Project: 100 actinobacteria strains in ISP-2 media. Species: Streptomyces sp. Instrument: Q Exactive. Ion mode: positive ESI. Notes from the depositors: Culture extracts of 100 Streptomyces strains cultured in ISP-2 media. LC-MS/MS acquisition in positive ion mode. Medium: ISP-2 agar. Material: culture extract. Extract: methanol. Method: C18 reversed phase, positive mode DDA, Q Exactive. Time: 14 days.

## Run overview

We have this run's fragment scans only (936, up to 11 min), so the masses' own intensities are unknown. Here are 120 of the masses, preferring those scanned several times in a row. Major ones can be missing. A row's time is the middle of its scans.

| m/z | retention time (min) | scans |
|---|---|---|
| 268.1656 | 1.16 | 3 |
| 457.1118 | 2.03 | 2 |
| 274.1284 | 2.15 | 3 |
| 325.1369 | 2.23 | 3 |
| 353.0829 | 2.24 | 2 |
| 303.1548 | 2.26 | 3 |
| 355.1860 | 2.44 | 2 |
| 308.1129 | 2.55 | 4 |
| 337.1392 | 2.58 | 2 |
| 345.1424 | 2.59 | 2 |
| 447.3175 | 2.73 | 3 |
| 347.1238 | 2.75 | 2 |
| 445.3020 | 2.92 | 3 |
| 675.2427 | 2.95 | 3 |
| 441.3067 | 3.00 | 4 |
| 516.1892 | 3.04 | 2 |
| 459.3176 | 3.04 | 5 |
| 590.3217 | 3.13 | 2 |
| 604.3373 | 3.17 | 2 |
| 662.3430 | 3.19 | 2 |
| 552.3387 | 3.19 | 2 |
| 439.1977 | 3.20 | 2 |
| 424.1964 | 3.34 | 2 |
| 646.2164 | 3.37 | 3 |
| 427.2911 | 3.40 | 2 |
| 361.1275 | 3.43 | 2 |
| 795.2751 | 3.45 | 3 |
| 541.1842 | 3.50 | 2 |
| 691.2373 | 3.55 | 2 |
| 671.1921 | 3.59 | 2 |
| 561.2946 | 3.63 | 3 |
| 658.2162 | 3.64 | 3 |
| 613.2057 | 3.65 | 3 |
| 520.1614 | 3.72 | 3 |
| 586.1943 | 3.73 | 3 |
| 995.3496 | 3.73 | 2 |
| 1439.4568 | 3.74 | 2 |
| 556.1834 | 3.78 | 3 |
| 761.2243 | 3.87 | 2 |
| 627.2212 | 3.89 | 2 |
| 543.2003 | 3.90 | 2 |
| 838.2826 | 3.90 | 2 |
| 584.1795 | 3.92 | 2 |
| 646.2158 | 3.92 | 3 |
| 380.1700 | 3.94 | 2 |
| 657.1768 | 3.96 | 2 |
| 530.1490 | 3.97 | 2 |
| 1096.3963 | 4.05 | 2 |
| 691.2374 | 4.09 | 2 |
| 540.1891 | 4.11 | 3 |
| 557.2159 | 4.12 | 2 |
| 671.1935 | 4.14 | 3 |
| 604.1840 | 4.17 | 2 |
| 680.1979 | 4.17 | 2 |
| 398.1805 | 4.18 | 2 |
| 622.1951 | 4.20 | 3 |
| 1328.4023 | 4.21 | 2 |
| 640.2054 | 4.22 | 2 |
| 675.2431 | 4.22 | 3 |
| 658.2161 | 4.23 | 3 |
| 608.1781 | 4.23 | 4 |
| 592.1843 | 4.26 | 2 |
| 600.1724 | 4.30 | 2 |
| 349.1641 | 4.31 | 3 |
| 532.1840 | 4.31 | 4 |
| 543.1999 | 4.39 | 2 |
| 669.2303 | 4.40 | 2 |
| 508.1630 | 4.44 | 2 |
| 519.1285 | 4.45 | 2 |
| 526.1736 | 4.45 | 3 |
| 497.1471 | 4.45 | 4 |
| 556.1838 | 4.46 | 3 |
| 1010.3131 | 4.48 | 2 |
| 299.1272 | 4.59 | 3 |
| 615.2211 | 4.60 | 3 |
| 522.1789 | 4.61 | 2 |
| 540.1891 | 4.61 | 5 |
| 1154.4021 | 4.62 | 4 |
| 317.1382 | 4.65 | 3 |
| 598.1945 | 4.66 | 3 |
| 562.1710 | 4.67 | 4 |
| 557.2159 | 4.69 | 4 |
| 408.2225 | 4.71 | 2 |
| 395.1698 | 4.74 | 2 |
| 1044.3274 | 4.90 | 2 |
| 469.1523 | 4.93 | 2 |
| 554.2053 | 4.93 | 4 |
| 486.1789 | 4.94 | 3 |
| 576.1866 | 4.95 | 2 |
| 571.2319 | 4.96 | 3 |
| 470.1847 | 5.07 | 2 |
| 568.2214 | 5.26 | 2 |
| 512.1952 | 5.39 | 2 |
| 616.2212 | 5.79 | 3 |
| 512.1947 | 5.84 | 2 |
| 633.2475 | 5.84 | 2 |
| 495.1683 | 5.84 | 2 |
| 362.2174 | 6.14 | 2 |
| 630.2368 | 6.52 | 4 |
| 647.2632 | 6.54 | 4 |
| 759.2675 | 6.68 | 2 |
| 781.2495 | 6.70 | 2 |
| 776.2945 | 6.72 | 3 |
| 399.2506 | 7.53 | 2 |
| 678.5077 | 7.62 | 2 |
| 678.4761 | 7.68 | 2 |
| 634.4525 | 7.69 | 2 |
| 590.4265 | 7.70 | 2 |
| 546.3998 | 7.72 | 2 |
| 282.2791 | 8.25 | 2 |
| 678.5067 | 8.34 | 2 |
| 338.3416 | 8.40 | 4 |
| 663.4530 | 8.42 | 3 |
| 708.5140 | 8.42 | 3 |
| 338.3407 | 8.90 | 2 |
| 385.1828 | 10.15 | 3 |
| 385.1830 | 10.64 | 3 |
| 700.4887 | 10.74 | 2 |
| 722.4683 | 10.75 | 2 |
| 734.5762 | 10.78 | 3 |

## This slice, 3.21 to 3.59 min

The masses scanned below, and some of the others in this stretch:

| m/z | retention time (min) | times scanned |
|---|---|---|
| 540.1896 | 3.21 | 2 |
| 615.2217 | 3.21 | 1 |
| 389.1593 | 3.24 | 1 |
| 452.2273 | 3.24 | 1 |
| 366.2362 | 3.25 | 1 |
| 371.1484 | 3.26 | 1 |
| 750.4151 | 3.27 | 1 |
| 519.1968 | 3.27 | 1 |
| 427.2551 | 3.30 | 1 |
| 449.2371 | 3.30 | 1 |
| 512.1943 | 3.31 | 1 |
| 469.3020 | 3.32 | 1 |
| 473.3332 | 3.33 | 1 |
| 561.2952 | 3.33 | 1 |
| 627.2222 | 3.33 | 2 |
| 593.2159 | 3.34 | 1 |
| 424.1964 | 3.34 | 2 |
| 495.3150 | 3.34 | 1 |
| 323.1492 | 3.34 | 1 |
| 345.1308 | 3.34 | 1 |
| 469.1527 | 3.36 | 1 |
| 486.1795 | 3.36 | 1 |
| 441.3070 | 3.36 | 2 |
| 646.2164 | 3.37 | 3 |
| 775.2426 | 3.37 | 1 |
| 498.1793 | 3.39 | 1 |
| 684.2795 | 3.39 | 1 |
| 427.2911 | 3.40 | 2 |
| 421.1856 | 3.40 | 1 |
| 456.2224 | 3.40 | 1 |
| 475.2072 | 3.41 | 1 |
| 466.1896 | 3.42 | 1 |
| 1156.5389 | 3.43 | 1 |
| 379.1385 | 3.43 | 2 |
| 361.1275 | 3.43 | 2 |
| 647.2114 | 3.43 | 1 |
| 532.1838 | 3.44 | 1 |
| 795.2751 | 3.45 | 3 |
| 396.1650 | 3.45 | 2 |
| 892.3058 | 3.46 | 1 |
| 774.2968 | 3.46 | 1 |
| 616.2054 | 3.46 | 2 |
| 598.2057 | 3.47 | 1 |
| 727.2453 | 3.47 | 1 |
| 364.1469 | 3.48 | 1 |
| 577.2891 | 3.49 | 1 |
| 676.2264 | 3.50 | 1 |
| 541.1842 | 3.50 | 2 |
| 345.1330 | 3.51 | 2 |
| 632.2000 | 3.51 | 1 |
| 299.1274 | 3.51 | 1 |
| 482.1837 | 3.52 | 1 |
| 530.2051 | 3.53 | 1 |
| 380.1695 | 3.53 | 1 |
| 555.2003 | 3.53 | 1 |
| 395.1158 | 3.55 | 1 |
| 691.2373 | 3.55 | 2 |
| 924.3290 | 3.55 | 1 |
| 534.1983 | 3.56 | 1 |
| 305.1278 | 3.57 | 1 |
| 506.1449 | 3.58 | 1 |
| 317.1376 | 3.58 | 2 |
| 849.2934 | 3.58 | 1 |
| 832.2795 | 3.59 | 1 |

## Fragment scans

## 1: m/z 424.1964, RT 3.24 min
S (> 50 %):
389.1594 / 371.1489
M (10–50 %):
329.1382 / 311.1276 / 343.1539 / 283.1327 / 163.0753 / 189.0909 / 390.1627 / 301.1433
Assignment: C21H30NO8+; most likely C21H26O8 as [M+NH4]+. No structure assigned. Confidence 0.98.
Peak formulas, by exact mass: 163.0753 C10H11O2+; 189.0909 C12H13O2+; 283.1327 C18H19O3+; 301.1433 C18H21O4+ loss of C3H9NO4; 311.1276 C19H19O4+; 329.1382 C19H21O5+; 343.1539 C20H23O5+; 371.1489 C21H23O6+ loss of 2 H2O + NH3; 389.1594 C21H25O7+ loss of H2O + NH3

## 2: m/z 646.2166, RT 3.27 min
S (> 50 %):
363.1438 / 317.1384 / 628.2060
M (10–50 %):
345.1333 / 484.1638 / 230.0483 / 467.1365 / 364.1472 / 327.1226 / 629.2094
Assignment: C28H40NO14S+; most likely C28H39NO14S as [M+H]+. No structure assigned. Confidence 0.79.
Peak formulas, by exact mass: 230.0483 C9H12NO4S+; 327.1226 C19H19O5+; 467.1365 C22H27O9S+ loss of C6H13NO5; 484.1638 C22H30NO9S+ loss of C6H10O5; 628.2060 C28H38NO13S+ loss of H2O

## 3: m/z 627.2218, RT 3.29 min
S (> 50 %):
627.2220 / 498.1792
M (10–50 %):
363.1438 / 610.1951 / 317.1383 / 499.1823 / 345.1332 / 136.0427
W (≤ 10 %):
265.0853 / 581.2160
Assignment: C28H39N2O12S+; most likely C28H38N2O12S as [M+H]+. No structure assigned. Confidence 0.71.
Peak formulas, by exact mass: 136.0427 C4H10NO2S+; 498.1792 C23H32NO9S+ loss of C5H7NO3; 581.2160 C27H37N2O10S+ loss of CH2O2; 610.1951 C28H36NO12S+ loss of NH3; 627.2220 C28H39N2O12S+ (precursor)

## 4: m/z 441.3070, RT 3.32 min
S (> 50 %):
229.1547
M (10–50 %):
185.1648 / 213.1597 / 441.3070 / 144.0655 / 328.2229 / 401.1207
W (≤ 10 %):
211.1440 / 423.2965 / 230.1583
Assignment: C22H41N4O5+; most likely C22H40N4O5 as [M+H]+. No structure assigned. Confidence 0.91.
Peak formulas, by exact mass: 144.0655 C6H10NO3+; 185.1648 C10H21N2O+; 211.1440 C11H19N2O2+; 213.1597 C11H21N2O2+; 229.1547 C11H21N2O3+; 328.2229 C16H30N3O4+ loss of C6H11NO; 423.2965 C22H39N4O4+ loss of H2O; 441.3070 C22H41N4O5+ (precursor)

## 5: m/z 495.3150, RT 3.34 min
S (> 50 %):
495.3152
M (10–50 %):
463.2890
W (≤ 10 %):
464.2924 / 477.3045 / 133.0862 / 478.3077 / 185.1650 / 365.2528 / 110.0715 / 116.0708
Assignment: Tentative composition C23H44N4NaO6+. This ion alone may not settle the call. Confidence 0.79.
Peak formulas, by exact mass: 463.2890 C22H40N4NaO5+ loss of CH4O; 477.3045 C23H42N4NaO5+ loss of H2O; 495.3152 C23H44N4NaO6+ (precursor)

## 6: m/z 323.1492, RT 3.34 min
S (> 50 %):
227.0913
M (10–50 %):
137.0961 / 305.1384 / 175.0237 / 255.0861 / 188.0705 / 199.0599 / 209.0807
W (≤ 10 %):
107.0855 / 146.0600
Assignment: Tentative composition C17H23O6+. Confidence 0.60.
Peak formulas, by exact mass: 107.0855 C8H11+; 137.0961 C9H13O+ loss of C8H10O5; 175.0237 C6H7O6+ loss of C11H16; 199.0599 C9H11O5+ loss of C8H12O; 209.0807 C11H13O4+ loss of C6H10O2; 227.0913 C11H15O5+ loss of C6H8O; 255.0861 C12H15O6+ loss of C5H8; 305.1384 C17H21O5+ loss of H2O

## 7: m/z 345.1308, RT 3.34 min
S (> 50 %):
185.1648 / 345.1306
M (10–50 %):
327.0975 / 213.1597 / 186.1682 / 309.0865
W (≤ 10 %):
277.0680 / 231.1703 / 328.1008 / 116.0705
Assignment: Fragments with one fitting formula: 116.0705 C5H10NO2+. Formula candidates: C15H25N2O3S2+ 0.31. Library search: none.

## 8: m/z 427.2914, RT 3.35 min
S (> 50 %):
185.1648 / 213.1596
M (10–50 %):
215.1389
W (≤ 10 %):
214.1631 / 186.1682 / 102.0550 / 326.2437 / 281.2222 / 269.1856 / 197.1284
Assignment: Tentative composition C21H39N4O5+. Confidence 0.61.
Peak formulas, by exact mass: 185.1648 C10H21N2O+; 213.1596 C11H21N2O2+; 215.1389 C10H19N2O3+

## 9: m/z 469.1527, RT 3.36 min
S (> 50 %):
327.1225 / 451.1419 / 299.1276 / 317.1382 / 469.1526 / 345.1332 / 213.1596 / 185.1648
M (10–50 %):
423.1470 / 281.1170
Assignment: Mass differences fit H2O to 451.1419, CH2O2 to 423.1470. Formula candidates: C25H26ClN2O5+ 0.16. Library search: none.

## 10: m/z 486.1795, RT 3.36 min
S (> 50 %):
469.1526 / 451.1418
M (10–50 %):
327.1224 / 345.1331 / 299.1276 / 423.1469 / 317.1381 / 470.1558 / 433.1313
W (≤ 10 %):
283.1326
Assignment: Mass differences fit NH3 to 469.1526, H2O + NH3 to 451.1418. Formula candidates: C25H29ClN3O5+ 0.20; C22H29FNO10+ 0.14. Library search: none.

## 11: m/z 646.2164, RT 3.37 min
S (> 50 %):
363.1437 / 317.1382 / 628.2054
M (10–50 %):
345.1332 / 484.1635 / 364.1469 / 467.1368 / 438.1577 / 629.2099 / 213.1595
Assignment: C28H40NO14S+; most likely C28H39NO14S as [M+H]+. No structure assigned. Confidence 0.79.
Peak formulas, by exact mass: 438.1577 C21H28NO7S+; 467.1368 C22H27O9S+ loss of C6H13NO5; 484.1635 C22H30NO9S+ loss of C6H10O5; 628.2054 C28H38NO13S+ loss of H2O

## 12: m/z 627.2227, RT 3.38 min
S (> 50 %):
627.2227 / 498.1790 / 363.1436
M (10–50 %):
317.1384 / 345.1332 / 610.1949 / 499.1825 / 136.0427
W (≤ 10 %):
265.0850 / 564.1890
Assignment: C28H39N2O12S+; most likely C28H38N2O12S as [M+H]+. No structure assigned. Confidence 0.71.
Peak formulas, by exact mass: 136.0427 C4H10NO2S+; 498.1790 C23H32NO9S+ loss of C5H7NO3; 564.1890 C27H34NO10S+ loss of CH5NO2; 610.1949 C28H36NO12S+ loss of NH3; 627.2227 C28H39N2O12S+ (precursor)

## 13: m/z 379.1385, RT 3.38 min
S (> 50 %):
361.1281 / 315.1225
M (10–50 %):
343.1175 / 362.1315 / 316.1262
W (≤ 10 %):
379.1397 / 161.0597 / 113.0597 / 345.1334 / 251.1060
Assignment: Composition C19H23O8+; not identified further. Confidence 1.00.
Peak formulas, by exact mass: 113.0597 C6H9O2+; 161.0597 C10H9O2+; 251.1060 C17H15O2+; 315.1225 C18H19O5+ loss of CH2O2 + H2O; 343.1175 C19H19O6+ loss of 2 H2O; 361.1281 C19H21O7+ loss of H2O; 379.1397 C19H23O8+ (precursor)

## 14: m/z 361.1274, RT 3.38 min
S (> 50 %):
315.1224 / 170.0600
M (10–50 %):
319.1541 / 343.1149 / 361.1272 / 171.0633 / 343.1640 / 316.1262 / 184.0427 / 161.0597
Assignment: Tentative composition C19H21O7+.

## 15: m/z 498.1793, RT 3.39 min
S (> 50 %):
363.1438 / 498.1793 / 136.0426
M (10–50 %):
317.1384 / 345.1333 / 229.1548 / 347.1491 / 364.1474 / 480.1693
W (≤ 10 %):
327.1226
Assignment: C23H32NO9S+; most likely C23H31NO9S as [M+H]+. No structure assigned. Confidence 0.84.
Peak formulas, by exact mass: 136.0426 C4H10NO2S+; 327.1226 C19H19O5+; 347.1491 C19H23O6+ loss of C4H9NO3S; 480.1693 C23H30NO8S+ loss of H2O; 498.1793 C23H32NO9S+ (precursor)

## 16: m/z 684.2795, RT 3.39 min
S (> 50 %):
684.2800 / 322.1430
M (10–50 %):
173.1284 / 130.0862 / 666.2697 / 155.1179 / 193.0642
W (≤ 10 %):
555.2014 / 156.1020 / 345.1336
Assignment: Mass differences fit H2O to 666.2697. Fragments with one fitting formula: 156.1020 C8H14NO2+, 155.1179 C8H15N2O+. Formula: undetermined. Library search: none.

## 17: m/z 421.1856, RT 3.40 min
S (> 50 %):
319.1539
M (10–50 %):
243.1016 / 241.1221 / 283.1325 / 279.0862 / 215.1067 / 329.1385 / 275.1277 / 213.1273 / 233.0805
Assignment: C22H29O8+; most likely C22H28O8 as [M+H]+. No structure assigned. Confidence 0.72.
Peak formulas, by exact mass: 213.1273 C15H17O+; 215.1067 C14H15O2+; 233.0805 C13H13O4+ loss of C9H16O4; 241.1221 C16H17O2+ loss of C6H12O6; 243.1016 C15H15O3+ loss of C7H14O5; 275.1277 C16H19O4+ loss of C6H10O4; 279.0862 C14H15O6+ loss of C8H14O2; 283.1325 C18H19O3+ loss of C4H10O5; 319.1539 C18H23O5+ loss of C4H6O3; 329.1385 C19H21O5+ loss of C3H8O3

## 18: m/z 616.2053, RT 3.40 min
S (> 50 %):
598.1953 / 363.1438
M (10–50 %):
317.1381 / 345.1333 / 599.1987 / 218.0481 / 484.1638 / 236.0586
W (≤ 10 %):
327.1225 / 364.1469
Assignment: Mass differences fit H2O to 598.1953, C5H8O4 to 484.1638. Formula candidates: C37H28F2N3O4+ 0.86. If right, neutral C37H27F2N3O4, [M+H]+. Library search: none.

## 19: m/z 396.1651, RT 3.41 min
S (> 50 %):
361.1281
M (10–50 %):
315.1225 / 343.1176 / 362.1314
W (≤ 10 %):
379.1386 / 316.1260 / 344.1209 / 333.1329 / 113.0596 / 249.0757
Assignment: C19H26NO8+; most likely C19H22O8 as [M+NH4]+. No structure assigned. Confidence 0.98.
Peak formulas, by exact mass: 315.1225 C18H19O5+; 343.1176 C19H19O6+ loss of 2 H2O + NH3; 361.1281 C19H21O7+ loss of H2O + NH3; 379.1386 C19H23O8+ loss of NH3

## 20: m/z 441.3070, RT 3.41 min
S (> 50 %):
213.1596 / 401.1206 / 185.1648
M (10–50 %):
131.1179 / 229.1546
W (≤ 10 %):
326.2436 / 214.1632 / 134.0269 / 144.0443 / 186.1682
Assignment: C22H41N4O5+; most likely C22H40N4O5 as [M+H]+. No structure assigned. Confidence 0.90.
Peak formulas, by exact mass: 131.1179 C6H15N2O+; 144.0443 C9H6NO+; 185.1648 C10H21N2O+; 213.1596 C11H21N2O2+; 229.1546 C11H21N2O3+; 326.2436 C17H32N3O3+ loss of C5H9NO2

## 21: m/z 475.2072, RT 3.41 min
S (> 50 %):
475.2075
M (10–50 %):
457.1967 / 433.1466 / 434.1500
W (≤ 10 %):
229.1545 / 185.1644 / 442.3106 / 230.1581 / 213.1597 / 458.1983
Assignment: Mass differences fit H2O to 457.1967. Formula: undetermined. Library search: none.

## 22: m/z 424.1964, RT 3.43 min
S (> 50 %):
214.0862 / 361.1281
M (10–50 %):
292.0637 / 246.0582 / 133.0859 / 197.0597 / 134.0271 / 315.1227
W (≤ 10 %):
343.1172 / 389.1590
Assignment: Composition C21H30NO8+; not identified further. This scan alone may not settle the call. Confidence 0.92.
Peak formulas, by exact mass: 133.0859 C6H13O3+; 197.0597 C13H9O2+; 214.0862 C13H12NO2+; 315.1227 C18H19O5+; 343.1172 C19H19O6+; 361.1281 C19H21O7+; 389.1590 C21H25O7+ loss of H2O + NH3

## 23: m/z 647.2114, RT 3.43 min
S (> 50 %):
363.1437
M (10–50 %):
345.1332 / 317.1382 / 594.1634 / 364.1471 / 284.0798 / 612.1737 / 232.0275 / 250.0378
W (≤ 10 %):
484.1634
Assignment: Mass differences fit H2O + NH3 to 612.1737. Formula candidates: C27H39N2O14S+ 0.43. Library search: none.

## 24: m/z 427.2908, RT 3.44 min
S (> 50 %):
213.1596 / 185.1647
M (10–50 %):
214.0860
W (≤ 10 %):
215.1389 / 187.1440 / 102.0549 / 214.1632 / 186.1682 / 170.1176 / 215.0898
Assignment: Tentative composition C21H39N4O5+. Confidence 0.61.
Peak formulas, by exact mass: 102.0549 C4H8NO2+; 170.1176 C9H16NO2+; 185.1647 C10H21N2O+; 187.1440 C9H19N2O2+; 213.1596 C11H21N2O2+; 214.0860 C13H12NO2+; 215.1389 C10H19N2O3+

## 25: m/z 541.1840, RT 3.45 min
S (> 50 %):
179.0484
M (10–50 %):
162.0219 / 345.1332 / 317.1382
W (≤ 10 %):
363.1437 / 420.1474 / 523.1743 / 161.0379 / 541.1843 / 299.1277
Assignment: Formula candidates: C24H33N2O10S+ 0.11. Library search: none.

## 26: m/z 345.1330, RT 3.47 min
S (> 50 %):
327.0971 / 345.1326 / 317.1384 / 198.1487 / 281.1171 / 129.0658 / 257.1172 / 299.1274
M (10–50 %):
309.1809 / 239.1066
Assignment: Composition C19H21O6+; not identified further. Confidence 1.00.
Peak formulas, by exact mass: 239.1066 C16H15O2+ loss of C3H6O4; 257.1172 C16H17O3+ loss of C3H4O3; 281.1171 C18H17O3+ loss of CH2O2 + H2O; 299.1274 C18H19O4+ loss of CH2O2

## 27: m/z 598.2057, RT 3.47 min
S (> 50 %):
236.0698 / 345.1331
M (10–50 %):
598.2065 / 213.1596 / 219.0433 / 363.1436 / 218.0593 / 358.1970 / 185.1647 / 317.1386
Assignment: Formula candidates: C26H36N3O11S+ 0.17. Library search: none.

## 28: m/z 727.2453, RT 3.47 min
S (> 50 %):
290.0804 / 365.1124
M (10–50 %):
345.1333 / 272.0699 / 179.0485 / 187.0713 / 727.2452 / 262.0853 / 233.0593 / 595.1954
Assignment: Formula candidates: C34H39N4O14+ 0.14. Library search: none.

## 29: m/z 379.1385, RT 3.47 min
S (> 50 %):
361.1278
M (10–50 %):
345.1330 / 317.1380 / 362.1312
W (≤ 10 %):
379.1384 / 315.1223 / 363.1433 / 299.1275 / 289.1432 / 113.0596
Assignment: Elutes with scan 19, and together they fit one molecule, C19H22O8, as [M+NH4]+ there and [M+H]+ here. That would make the ion C19H23O8+.
Peak formulas, by exact mass: 299.1275 C18H19O4+ loss of CH4O4; 315.1223 C18H19O5+ loss of CH2O2 + H2O; 361.1278 C19H21O7+ loss of H2O; 379.1384 C19H23O8+ (precursor)

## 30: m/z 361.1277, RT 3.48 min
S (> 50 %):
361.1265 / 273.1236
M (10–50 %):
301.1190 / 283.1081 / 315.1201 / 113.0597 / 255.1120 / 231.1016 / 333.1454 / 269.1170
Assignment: Tentative composition C19H21O7+. Confidence 0.81.
Peak formulas, by exact mass: 113.0597 C6H9O2+; 231.1016 C14H15O3+ loss of C5H6O4; 269.1170 C17H17O3+ loss of C2H4O4; 361.1265 C19H21O7+ (precursor)

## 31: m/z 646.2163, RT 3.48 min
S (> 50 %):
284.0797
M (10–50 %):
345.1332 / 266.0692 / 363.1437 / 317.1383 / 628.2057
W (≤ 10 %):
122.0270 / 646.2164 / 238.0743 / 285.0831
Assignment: C28H40NO14S+; most likely C28H39NO14S as [M+H]+. No structure assigned. This scan alone may not settle the call. Confidence 0.73.
Peak formulas, by exact mass: 122.0270 C3H8NO2S+; 238.0743 C8H16NO5S+; 266.0692 C9H16NO6S+; 284.0797 C9H18NO7S+; 628.2057 C28H38NO13S+ loss of H2O; 646.2164 C28H40NO14S+ (precursor)

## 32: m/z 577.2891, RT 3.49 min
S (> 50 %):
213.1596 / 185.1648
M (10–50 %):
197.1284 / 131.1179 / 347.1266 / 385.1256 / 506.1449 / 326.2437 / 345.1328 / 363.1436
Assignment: Formula candidates: C31H42N2NaO7+ 0.09. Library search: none.

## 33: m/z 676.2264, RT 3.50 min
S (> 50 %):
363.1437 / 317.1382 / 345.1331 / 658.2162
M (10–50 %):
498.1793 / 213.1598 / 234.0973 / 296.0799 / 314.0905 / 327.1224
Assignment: Tentative composition C36H35N3NaO9+. Confidence 0.55.
Peak formulas, by exact mass: 213.1598 C11H21N2O2+; 234.0973 C9H16NO6+; 296.0799 C17H11N3NaO+; 314.0905 C17H13N3NaO2+; 327.1224 C19H19O5+; 658.2162 C36H33N3NaO8+ loss of H2O

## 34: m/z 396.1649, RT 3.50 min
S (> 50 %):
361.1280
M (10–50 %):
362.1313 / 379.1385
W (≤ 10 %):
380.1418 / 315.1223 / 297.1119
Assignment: C19H26NO8+; most likely C19H22O8 as [M+NH4]+. No structure assigned. Confidence 0.98.
Peak formulas, by exact mass: 361.1280 C19H21O7+ loss of H2O + NH3; 379.1385 C19H23O8+ loss of NH3

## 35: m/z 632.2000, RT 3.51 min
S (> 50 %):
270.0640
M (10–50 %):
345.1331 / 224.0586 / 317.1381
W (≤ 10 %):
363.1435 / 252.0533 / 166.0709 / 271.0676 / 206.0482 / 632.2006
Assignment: Formula candidates: C27H38NO14S+ 0.11. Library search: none.

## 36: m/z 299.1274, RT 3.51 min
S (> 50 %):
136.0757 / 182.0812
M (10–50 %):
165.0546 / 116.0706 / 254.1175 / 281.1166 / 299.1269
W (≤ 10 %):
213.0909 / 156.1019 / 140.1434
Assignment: Tentative composition C18H19O4+. May be an in-source fragment. Some main peaks are unassigned, so the spectrum may be mixed.

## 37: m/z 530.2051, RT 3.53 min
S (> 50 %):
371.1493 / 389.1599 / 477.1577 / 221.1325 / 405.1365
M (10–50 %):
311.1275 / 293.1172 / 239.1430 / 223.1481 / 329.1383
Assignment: Formula: undetermined. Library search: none.

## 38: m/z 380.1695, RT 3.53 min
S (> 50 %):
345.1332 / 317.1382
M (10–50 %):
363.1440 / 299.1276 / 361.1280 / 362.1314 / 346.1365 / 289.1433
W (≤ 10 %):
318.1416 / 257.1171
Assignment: C19H26NO7+; most likely C19H22O7 as [M+NH4]+. No structure assigned. Confidence 0.97.
Peak formulas, by exact mass: 257.1171 C16H17O3+ loss of C3H9NO4; 289.1433 C17H21O4+ loss of C2H5NO3; 299.1276 C18H19O4+

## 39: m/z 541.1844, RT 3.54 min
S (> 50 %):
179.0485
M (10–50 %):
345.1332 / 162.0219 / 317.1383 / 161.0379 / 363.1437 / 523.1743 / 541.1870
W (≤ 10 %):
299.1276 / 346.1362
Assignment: Mass differences fit H2O to 523.1743. Formula candidates: C24H33N2O10S+ 0.15. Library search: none.

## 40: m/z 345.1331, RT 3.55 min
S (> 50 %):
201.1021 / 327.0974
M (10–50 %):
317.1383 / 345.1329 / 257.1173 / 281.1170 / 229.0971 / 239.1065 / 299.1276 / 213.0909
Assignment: Composition C19H21O6+; not identified further. Confidence 1.00.
Peak formulas, by exact mass: 213.0909 C14H13O2+ loss of C5H8O4; 239.1065 C16H15O2+ loss of C3H6O4; 257.1173 C16H17O3+ loss of C3H4O3; 281.1170 C18H17O3+ loss of CH2O2 + H2O; 299.1276 C18H19O4+ loss of CH2O2

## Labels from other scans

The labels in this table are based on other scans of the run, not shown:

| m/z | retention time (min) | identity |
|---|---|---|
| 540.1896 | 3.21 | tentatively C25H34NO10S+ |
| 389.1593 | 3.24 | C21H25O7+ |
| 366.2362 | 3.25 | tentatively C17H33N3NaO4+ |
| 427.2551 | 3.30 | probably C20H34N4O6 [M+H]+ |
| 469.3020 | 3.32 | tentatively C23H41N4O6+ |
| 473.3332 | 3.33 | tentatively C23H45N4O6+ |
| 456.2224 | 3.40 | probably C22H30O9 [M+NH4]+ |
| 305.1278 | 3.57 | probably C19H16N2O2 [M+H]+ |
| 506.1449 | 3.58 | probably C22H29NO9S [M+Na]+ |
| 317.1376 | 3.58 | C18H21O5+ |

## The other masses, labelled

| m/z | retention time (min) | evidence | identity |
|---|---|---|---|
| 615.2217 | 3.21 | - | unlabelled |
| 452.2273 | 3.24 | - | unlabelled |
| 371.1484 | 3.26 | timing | probably [M+H-2H2O]+ of the molecule that gives 424.1964 (C21H26O8) |
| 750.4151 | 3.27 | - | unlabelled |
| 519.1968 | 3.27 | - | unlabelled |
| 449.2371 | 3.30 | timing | probably [M+Na]+ of the molecule that gives 427.2551 (C20H34N4O6) |
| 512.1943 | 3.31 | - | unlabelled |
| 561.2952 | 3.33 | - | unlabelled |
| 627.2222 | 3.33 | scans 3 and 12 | probably C28H38N2O12S [M+H]+ |
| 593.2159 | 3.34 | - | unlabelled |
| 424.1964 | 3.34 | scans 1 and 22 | probably C21H26O8 [M+NH4]+ |
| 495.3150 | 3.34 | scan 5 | tentatively C23H44N4NaO6+ |
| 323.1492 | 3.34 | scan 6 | tentatively C17H23O6+ |
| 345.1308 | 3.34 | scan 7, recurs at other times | unlabelled (perhaps background, or a peak's tail) |
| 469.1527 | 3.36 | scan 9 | unlabelled |
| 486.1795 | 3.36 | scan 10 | unlabelled |
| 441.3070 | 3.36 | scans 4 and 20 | probably C22H40N4O5 [M+H]+ |
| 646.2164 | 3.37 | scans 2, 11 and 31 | probably C28H39NO14S [M+H]+ |
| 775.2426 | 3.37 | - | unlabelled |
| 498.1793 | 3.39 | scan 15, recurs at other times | probably C23H31NO9S [M+H]+ (perhaps background, or a peak's tail) |
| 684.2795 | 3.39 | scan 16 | unlabelled |
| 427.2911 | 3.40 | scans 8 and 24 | tentatively C21H39N4O5+ |
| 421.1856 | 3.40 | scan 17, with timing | probably [M+H-H2O]+ of the molecule that gives 456.2224 (C22H30O9) |
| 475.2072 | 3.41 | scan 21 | unlabelled |
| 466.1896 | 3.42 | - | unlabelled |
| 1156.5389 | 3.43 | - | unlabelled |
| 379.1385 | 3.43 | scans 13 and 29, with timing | probably [M+H]+ of the molecule that gives 396.1650 (C19H22O8) |
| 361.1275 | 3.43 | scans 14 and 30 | tentatively C19H21O7+ |
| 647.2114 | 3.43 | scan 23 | unlabelled |
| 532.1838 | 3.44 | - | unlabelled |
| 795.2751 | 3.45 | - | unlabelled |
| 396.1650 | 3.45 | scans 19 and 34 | probably C19H22O8 [M+NH4]+ |
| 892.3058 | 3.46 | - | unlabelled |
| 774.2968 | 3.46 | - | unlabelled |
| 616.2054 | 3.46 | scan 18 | unlabelled |
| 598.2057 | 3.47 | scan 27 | unlabelled |
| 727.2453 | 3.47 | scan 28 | unlabelled |
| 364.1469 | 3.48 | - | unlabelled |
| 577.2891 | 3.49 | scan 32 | unlabelled |
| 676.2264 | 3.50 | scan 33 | tentatively C36H35N3NaO9+ |
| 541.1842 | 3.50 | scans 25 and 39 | unlabelled |
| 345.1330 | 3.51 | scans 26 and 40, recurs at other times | C19H21O6+ (perhaps background, or a peak's tail) |
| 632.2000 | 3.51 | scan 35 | unlabelled |
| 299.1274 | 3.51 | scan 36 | tentatively C18H19O4+ (the spectrum may be mixed) |
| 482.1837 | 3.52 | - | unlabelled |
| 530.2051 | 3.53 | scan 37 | unlabelled |
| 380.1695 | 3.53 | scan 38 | probably C19H22O7 [M+NH4]+ |
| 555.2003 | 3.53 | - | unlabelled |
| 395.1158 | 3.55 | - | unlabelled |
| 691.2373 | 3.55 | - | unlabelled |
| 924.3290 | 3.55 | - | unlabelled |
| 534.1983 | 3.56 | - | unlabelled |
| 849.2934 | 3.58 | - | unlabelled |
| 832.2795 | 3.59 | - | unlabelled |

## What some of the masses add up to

- At 3.30 min, 2 masses probably come from one molecule, C20H34N4O6: 427.2551 [M+H]+ and 449.2371 [M+Na]+.
- At 3.34 min, 2 masses probably come from one molecule, C21H26O8: 424.1964 [M+NH4]+ and 371.1484 [M+H-2H2O]+.
- At 3.40 min, 2 masses probably come from one molecule, C22H30O9: 456.2224 [M+NH4]+ and 421.1856 [M+H-H2O]+.
- At 3.45 min, 2 masses probably come from one molecule, C19H22O8: 396.1650 [M+NH4]+ and 379.1385 [M+H]+.